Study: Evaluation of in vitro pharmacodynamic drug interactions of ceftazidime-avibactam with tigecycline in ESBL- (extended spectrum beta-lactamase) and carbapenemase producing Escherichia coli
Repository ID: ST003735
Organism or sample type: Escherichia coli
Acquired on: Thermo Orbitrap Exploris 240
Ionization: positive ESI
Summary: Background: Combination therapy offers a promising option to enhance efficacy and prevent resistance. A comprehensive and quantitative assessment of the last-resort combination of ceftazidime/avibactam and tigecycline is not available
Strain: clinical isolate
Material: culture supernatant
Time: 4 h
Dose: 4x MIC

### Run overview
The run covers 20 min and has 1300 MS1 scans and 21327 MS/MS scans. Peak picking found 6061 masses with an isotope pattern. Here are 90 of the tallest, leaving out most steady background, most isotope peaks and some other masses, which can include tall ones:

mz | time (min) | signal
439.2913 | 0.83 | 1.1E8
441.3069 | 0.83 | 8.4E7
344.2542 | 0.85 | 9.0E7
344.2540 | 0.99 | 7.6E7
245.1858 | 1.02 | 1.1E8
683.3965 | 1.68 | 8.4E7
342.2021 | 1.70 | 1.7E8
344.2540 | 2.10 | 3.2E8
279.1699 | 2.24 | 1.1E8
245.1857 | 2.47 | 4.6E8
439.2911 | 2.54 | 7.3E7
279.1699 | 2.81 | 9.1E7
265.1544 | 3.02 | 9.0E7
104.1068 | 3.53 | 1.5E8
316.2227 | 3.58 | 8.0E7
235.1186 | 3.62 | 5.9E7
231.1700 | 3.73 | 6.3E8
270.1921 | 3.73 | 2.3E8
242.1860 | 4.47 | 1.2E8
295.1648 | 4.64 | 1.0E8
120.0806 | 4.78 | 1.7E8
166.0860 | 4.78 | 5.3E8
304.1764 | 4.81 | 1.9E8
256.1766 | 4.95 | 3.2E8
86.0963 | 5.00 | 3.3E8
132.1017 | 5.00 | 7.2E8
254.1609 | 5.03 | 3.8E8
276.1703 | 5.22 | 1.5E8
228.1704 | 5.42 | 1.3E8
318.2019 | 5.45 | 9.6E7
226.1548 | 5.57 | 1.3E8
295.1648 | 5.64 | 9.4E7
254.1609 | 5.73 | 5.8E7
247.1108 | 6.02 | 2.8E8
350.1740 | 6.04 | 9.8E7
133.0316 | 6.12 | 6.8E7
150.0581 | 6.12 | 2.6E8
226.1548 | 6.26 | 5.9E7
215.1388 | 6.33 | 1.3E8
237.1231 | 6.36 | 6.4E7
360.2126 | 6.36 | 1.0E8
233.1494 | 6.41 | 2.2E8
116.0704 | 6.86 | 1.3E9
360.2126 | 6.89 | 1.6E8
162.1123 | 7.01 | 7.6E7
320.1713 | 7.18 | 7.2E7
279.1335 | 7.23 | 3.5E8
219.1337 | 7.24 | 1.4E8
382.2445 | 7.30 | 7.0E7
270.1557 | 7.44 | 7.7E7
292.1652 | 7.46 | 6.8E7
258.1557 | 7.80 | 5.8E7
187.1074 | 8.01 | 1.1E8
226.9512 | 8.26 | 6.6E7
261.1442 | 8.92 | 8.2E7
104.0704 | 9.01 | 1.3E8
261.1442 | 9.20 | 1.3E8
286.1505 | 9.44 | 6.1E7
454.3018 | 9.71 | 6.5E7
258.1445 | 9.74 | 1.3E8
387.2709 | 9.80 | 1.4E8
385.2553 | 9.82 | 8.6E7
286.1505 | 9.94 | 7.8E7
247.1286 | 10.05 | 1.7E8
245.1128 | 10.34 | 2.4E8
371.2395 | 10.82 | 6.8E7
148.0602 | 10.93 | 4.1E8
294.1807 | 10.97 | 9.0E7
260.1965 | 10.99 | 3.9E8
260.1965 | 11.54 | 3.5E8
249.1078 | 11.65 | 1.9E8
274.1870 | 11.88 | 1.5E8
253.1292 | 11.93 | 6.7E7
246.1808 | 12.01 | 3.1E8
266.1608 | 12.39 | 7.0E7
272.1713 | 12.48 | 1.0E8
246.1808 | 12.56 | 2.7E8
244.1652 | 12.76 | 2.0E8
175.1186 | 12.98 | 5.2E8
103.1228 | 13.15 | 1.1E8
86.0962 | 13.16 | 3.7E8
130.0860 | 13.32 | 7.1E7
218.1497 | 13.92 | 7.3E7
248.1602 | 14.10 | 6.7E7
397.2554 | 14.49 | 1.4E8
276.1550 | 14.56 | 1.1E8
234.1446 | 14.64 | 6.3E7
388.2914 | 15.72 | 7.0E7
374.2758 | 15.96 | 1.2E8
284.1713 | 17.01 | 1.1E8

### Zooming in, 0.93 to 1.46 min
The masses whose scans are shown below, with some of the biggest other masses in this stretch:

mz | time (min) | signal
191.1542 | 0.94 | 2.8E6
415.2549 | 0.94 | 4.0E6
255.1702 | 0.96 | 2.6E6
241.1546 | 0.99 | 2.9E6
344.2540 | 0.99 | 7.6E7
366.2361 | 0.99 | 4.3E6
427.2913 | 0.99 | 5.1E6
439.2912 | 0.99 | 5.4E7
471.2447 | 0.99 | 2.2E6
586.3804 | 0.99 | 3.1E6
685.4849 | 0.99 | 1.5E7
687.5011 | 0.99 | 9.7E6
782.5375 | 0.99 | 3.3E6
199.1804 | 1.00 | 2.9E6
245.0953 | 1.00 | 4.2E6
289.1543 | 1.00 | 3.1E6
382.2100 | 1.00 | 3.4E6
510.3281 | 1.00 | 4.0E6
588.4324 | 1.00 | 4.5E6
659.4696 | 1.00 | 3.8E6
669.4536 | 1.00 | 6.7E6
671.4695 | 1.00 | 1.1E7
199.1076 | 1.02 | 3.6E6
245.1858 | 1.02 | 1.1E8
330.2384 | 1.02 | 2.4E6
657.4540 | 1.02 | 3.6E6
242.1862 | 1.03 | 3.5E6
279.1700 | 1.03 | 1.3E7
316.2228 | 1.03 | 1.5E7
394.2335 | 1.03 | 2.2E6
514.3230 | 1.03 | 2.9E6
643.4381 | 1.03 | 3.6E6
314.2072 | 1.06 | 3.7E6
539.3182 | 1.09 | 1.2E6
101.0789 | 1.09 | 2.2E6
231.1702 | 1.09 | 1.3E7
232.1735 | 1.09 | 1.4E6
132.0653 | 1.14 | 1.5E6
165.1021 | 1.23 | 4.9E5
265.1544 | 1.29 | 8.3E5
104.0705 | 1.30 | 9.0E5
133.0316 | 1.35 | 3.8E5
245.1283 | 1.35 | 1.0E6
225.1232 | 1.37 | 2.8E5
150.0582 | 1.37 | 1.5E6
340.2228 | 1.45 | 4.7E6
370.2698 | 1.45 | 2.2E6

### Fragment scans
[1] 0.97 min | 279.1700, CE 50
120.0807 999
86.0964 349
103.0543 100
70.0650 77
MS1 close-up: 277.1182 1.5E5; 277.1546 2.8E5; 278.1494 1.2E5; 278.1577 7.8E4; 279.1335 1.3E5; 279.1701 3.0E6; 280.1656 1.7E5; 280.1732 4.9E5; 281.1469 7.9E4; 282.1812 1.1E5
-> [M+H]+ of C15H22N2O3; a weak lead is H-Leu-Phe-OH, CC(C)CC(N)C(=O)NC(Cc1ccccc1)C(=O)O or something close to it. Class: Carboxylic acids and derivatives.
Chance of each structure for C15H22N2O3 [M+H]+: 0.16 H-Leu-Phe-OH, CC(C)CC(N)C(=O)NC(Cc1ccccc1)C(=O)O | 0.11 Phenylalanylisoleucine, CCC(C)C(NC(=O)C(N)Cc1ccccc1)C(=O)O | 0.08 H-Ile-Phe, CCC(C)C(N)C(=O)NC(Cc1ccccc1)C(=O)O | 0.03 H-Phe-Leu-OH, CC(C)CC(NC(=O)C(N)Cc1ccccc1)C(=O)O | 0.62 other
Annotated peaks: 120.0807 C8H10N+ (C7H13NO3 lost) | 103.0543 C8H7+ (C7H16N2O3 lost) | 86.0964 C5H12N+ (C10H11NO3 lost) | 70.0650 C4H8N+

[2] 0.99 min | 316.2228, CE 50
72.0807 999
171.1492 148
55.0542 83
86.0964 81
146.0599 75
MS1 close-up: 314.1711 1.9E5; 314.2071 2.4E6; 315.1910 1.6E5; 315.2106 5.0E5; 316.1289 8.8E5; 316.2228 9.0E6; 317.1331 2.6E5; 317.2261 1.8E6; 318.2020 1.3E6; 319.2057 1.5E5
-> Likely CC(C)C(N)C(=O)NC(C(=O)NC(C(=O)O)C(C)C)C(C)C or a close isomer (C15H29N3O4, [M+H]+).
Annotated peaks: 171.1492 C9H19N2O+ (C6H11NO3 lost) | 146.0599 C9H8NO+ | 86.0964 C5H12N+ | 72.0807 C4H10N+ | 55.0542 C4H7+

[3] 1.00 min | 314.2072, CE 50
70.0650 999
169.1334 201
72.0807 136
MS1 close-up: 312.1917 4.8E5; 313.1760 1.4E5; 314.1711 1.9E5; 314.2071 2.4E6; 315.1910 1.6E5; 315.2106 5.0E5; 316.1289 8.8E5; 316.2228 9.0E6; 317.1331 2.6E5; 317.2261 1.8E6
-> [M+H]+ of C15H27N3O4; a weak lead is Pro-Val-Val, CC(C)C(NC(=O)C(NC(=O)C1CCCN1)C(C)C)C(=O)O or something close to it.
Annotated peaks: 169.1334 C9H17N2O+ (C6H11NO3 lost) | 72.0807 C4H10N+ | 70.0650 C4H8N+

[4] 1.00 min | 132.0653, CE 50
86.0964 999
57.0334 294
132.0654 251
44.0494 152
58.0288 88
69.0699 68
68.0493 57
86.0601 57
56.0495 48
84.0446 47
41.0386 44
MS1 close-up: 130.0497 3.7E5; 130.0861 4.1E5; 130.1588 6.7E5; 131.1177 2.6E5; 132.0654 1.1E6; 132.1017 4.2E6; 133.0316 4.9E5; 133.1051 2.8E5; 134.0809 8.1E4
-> The ion is C5H10NO3+. Some main peaks are unassigned, so the spectrum may be mixed. The spectrum may be mixed.

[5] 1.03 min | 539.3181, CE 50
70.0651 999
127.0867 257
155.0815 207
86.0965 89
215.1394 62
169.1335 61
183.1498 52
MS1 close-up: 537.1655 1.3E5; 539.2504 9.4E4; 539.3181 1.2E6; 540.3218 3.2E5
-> [M+H]+ of C25H42N6O7; a weak lead is CCC(C)C(NC(=O)C1CCCN1C(=O)CN)C(=O)NCC(=O)N1CCCC1C(=O)NC(C(=O)O)C(C)C or something close to it.
Chance of each structure for C25H42N6O7 [M+H]+: 0.18 CCC(C)C(NC(=O)C1CCCN1C(=O)CN)C(=O)NCC(=O)N1CCCC1C(=O)NC(C(=O)O)C(C)C | 0.05 CC(C)CC(NC(=O)C1CCCN1C(=O)CN)C(=O)NCC(=O)N1CCCC1C(=O)NC(C(=O)O)C(C)C (in silico) | 0.77 other
Annotated peaks: 215.1394 C10H19N2O3+ | 183.1498 C10H19N2O+ | 169.1335 C9H17N2O+ | 155.0815 C7H11N2O2+ | 127.0867 C6H11N2O+ | 86.0965 C5H12N+ | 70.0651 C4H8N+

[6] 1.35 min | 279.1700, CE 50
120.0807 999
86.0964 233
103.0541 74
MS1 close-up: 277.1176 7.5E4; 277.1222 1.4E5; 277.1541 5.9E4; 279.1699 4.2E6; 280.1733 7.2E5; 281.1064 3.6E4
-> [M+H]+ of C15H22N2O3; a weak lead is H-Phe-Leu-OH, CC(C)CC(NC(=O)C(N)Cc1ccccc1)C(=O)O or something close to it. Class: Carboxylic acids and derivatives.
Annotated peaks: 120.0807 C8H10N+ (C7H13NO3 lost) | 103.0541 C8H7+ (C7H16N2O3 lost) | 86.0964 C5H12N+ (C10H11NO3 lost)

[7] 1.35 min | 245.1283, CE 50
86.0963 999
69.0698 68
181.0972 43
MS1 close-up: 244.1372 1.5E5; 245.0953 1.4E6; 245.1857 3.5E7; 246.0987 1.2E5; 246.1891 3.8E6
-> [M+H]+ of C14H16N2O2; a weak lead is cyclo(L-Phe-D-Pro), O=C1NC(Cc2ccccc2)C(=O)N2CCCC12 or something close to it. The spectrum may be mixed.
Chance of each structure for C14H16N2O2 [M+H]+: 0.44 cyclo(L-Phe-D-Pro), O=C1NC(Cc2ccccc2)C(=O)N2CCCC12 | 0.56 other
Annotated peaks: 181.0972 C9H13N2O2+ (C5H4 lost) | 86.0963 C5H12N+ (C9H5NO2 lost) | 69.0698 C5H9+ (C9H8N2O2 lost)

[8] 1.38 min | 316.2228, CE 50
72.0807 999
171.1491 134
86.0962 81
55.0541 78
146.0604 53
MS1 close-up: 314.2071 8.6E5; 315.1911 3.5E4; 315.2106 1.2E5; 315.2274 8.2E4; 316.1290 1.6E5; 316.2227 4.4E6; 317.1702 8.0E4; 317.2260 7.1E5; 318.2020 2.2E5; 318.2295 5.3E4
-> Likely CC(C)C(N)C(=O)NC(C(=O)NC(C(=O)O)C(C)C)C(C)C or a close isomer (C15H29N3O4, [M+H]+). Class: Polypeptides.
Annotated peaks: 171.1491 C9H19N2O+ (C6H11NO3 lost) | 146.0604 C9H8NO+ | 86.0962 C5H12N+ | 72.0807 C4H10N+ | 55.0541 C4H7+

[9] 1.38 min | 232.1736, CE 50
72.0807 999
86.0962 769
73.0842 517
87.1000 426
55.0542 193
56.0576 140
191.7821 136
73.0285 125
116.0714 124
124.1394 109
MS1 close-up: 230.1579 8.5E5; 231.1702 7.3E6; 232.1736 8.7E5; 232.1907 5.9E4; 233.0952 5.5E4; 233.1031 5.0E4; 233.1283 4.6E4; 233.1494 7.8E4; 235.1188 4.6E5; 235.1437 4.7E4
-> [M+H]+ of C11H22N2O3; a weak lead is ValylIsoleucine, CCC(C)C(NC(=O)C(N)C(C)C)C(=O)O or something close to it. Class: Carboxylic acids and derivatives. What was isolated is the M+1 isotope of that ion.

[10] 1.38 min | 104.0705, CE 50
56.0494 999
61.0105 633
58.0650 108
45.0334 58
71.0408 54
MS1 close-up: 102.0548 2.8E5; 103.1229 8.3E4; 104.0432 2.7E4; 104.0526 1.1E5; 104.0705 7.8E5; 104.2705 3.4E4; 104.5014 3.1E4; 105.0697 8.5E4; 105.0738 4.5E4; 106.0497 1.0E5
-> Likely formula C4H9NO2 ([M+H]+, ion C4H10NO2+).
Chance of each structure for C4H9NO2 [M+H]+: 0.11 (3-aminooxetan-3-yl)methanol, NC1(CO)COC1 | 0.89 other
Annotated peaks: 58.0650 C3H8N+ (CH2O2 lost) | 56.0494 C3H6N+ (CH4O2 lost) | 45.0334 C2H5O+ (C2H5NO lost)

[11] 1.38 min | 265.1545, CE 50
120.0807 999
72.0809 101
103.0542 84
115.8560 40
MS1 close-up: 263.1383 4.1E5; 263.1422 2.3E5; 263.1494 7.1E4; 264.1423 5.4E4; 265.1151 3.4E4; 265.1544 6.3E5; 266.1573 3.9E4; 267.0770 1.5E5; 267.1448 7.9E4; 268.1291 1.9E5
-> Likely Phenylalanylvaline, CC(C)C(NC(=O)C(N)Cc1ccccc1)C(=O)O or a close isomer (C14H20N2O3, [M+H]+). Class: Carboxylic acids and derivatives.
Annotated peaks: 120.0807 C8H10N+ (C6H11NO3 lost) | 103.0542 C8H7+ (C6H14N2O3 lost) | 72.0809 C4H10N+ (C10H11NO3 lost)

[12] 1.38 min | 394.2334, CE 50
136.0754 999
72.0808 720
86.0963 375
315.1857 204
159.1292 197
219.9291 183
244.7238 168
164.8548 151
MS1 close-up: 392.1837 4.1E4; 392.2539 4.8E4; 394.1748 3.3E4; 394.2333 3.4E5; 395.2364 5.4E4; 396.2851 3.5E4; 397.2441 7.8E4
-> [M+H]+ of C20H31N3O5; a weak lead is Tyr-Leu-Val, CC(C)CC(NC(=O)C(N)Cc1ccc(O)cc1)C(=O)NC(C(=O)O)C(C)C or something close to it.
Annotated peaks: 136.0754 C8H10NO+ | 86.0963 C5H12N+ | 72.0808 C4H10N+

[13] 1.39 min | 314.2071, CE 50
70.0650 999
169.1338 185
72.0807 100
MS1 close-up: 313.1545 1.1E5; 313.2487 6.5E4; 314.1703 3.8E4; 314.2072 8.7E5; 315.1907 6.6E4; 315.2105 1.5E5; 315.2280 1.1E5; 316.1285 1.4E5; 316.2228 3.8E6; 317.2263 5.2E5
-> [M+H]+ of C15H27N3O4; a weak lead is Pro-Val-Val, CC(C)C(NC(=O)C(NC(=O)C1CCCN1)C(C)C)C(=O)O or something close to it.
Annotated peaks: 169.1338 C9H17N2O+ (C6H11NO3 lost) | 72.0807 C4H10N+ | 70.0650 C4H8N+

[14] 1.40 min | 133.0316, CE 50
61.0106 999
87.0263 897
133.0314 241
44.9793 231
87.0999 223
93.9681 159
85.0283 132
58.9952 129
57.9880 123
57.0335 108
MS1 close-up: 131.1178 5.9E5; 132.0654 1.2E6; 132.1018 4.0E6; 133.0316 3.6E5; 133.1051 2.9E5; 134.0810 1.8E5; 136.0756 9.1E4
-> Likely formula C5H8O2S ([M+H]+, ion C5H9O2S+).
Chance of each structure for C5H8O2S [M+H]+: 0.19 3-methylsulfanyloxolan-2-one, CSC1CCOC1=O | 0.81 other
Annotated peaks: 133.0314 C5H9O2S+ precursor | 87.0263 C4H7S+ (CH2O2 lost) | 85.0283 C4H5O2+ (CH4S lost) | 61.0106 C2H5S+ (C3H4O2 lost) | 58.9952 C2H3S+ (C3H6O2 lost) | 57.0335 C3H5O+ (C2H4OS lost) | 44.9793 CHS+ (C4H8O2 lost)

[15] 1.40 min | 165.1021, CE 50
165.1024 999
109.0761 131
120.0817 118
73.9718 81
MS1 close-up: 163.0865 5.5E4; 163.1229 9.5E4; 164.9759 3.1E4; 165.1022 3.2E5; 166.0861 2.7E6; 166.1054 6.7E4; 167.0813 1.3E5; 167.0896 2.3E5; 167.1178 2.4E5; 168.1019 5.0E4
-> Best ion formula, uncertain: C9H13N2O+.
Annotated peaks: 165.1024 C9H13N2O+ precursor | 120.0817 C8H10N+ (CH3NO lost) | 109.0761 C6H9N2+ (C3H4O lost)

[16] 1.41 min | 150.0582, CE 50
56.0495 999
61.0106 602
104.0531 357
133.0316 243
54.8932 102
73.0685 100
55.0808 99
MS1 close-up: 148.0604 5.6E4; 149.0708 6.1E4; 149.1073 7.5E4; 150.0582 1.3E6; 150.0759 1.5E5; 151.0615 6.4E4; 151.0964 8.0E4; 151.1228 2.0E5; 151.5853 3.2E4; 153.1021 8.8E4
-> [M+H]+ of C5H11NO2S, probably Methionine, CSCCC(N)C(=O)O. Class: Carboxylic acids and derivatives.
Chance of each structure for C5H11NO2S [M+H]+: 0.89 Methionine, CSCCC(N)C(=O)O | 0.11 other
Annotated peaks: 133.0316 C5H9O2S+ (NH3 lost) | 104.0531 C4H10NS+ (CH2O2 lost) | 61.0106 C2H5S+ (C3H7NO2 lost) | 56.0495 C3H6N+ (C2H6O2S lost)

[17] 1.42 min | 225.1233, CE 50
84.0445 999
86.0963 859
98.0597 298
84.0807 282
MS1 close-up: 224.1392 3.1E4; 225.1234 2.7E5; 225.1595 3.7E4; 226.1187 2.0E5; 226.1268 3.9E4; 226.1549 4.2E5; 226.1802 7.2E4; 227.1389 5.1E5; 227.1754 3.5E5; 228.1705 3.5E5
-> Likely formula C11H16N2O3 ([M+H]+, ion C11H17N2O3+).
Chance of each structure for C11H18N2O4 [M+H-H2O]+: 0.10 Pyroglutamylleucine, CC(C)CC(NC(=O)C1CCC(=O)N1)C(=O)O | 0.90 other
Annotated peaks: 98.0597 C5H8NO+ (C6H9NO2 lost) | 86.0963 C5H12N+ (C6H5NO3 lost) | 84.0807 C5H10N+ (C6H7NO3 lost) | 84.0445 C4H6NO+ (C7H11NO2 lost)

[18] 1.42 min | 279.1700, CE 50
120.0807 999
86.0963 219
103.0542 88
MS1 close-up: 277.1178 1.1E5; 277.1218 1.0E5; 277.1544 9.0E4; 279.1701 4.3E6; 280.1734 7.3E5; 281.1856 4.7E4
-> [M+H]+ of C15H22N2O3; a weak lead is H-Phe-Leu-OH, CC(C)CC(NC(=O)C(N)Cc1ccccc1)C(=O)O or something close to it.
Annotated peaks: 120.0807 C8H10N+ (C7H13NO3 lost) | 103.0542 C8H7+ (C7H16N2O3 lost) | 86.0963 C5H12N+ (C10H11NO3 lost)

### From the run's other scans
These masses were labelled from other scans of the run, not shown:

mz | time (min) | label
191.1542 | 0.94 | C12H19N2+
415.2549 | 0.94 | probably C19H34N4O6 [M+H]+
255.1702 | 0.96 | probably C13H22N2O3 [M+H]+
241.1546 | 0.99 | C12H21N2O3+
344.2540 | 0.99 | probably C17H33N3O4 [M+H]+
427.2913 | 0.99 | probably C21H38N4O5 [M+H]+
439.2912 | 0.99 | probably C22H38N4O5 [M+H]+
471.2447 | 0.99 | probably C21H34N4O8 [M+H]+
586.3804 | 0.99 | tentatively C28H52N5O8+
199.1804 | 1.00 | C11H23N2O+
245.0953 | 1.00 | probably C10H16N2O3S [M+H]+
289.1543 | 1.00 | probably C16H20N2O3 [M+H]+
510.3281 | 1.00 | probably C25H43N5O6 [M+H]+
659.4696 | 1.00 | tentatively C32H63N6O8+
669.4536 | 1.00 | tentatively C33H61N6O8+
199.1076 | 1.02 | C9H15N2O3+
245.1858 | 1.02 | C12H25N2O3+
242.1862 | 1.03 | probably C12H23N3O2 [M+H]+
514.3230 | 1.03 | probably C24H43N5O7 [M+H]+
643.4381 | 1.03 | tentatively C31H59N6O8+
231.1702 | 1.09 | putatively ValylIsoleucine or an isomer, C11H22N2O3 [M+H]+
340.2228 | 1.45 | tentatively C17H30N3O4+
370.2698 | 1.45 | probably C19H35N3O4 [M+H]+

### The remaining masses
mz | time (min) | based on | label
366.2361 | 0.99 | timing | probably [M+Na]+ of the molecule that gives 344.2540 (C17H33N3O4)
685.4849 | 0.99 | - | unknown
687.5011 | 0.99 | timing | probably [2M+H]+ of the molecule that gives 344.2540 (C17H33N3O4)
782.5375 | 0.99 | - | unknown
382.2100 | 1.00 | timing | probably [M+K]+ of the molecule that gives 344.2540 (C17H33N3O4)
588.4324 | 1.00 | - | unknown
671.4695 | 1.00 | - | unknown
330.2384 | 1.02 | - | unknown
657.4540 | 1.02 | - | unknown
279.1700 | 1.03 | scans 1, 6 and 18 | tentatively H-Leu-Phe-OH or an isomer, C15H22N2O3 [M+H]+
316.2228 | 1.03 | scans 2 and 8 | likely CC(C)C(N)C(=O)NC(C(=O)NC(C(=O)O)C(C)C)C(C)C or an isomer, C15H29N3O4 [M+H]+
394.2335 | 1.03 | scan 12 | tentatively Tyr-Leu-Val or an isomer, C20H31N3O5 [M+H]+
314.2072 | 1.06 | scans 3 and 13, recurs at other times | tentatively Pro-Val-Val or an isomer, C15H27N3O4 [M+H]+ (perhaps background, or a peak's tail)
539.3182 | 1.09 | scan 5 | tentatively CCC(C)C(NC(=O)C1CCCN1C(=O)CN)C(=O)NCC(=O)N1CCCC1C(=O)NC(C(=O)O)C(C)C or an isomer, C25H42N6O7 [M+H]+
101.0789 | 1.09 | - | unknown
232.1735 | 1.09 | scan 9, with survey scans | probably an isotope peak of 231.1702
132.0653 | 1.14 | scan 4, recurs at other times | probably C5H10NO3+ (the spectrum may be mixed) (perhaps background, or a peak's tail)
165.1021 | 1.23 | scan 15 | tentatively C9H13N2O+
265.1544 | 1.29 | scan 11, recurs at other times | likely Phenylalanylvaline or an isomer, C14H20N2O3 [M+H]+ (perhaps background, or a peak's tail)
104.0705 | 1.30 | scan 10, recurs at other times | probably C4H9NO2 [M+H]+ (perhaps background, or a peak's tail)
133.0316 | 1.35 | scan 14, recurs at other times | probably C5H8O2S [M+H]+ (perhaps background, or a peak's tail)
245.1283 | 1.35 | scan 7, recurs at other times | tentatively cyclo(L-Phe-D-Pro) or an isomer, C14H16N2O2 [M+H]+ (the spectrum may be mixed) (perhaps background, or a peak's tail)
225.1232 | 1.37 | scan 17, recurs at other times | probably C11H16N2O3 [M+H]+ (perhaps background, or a peak's tail)
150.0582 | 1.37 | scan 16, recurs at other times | likely Methionine, C5H11NO2S [M+H]+ (perhaps background, or a peak's tail)

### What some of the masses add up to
- At 0.99 min, 4 masses probably come from one molecule, C17H33N3O4: 344.2540 [M+H]+, 366.2361 [M+Na]+, 382.2100 [M+K]+ and 687.5011 [2M+H]+.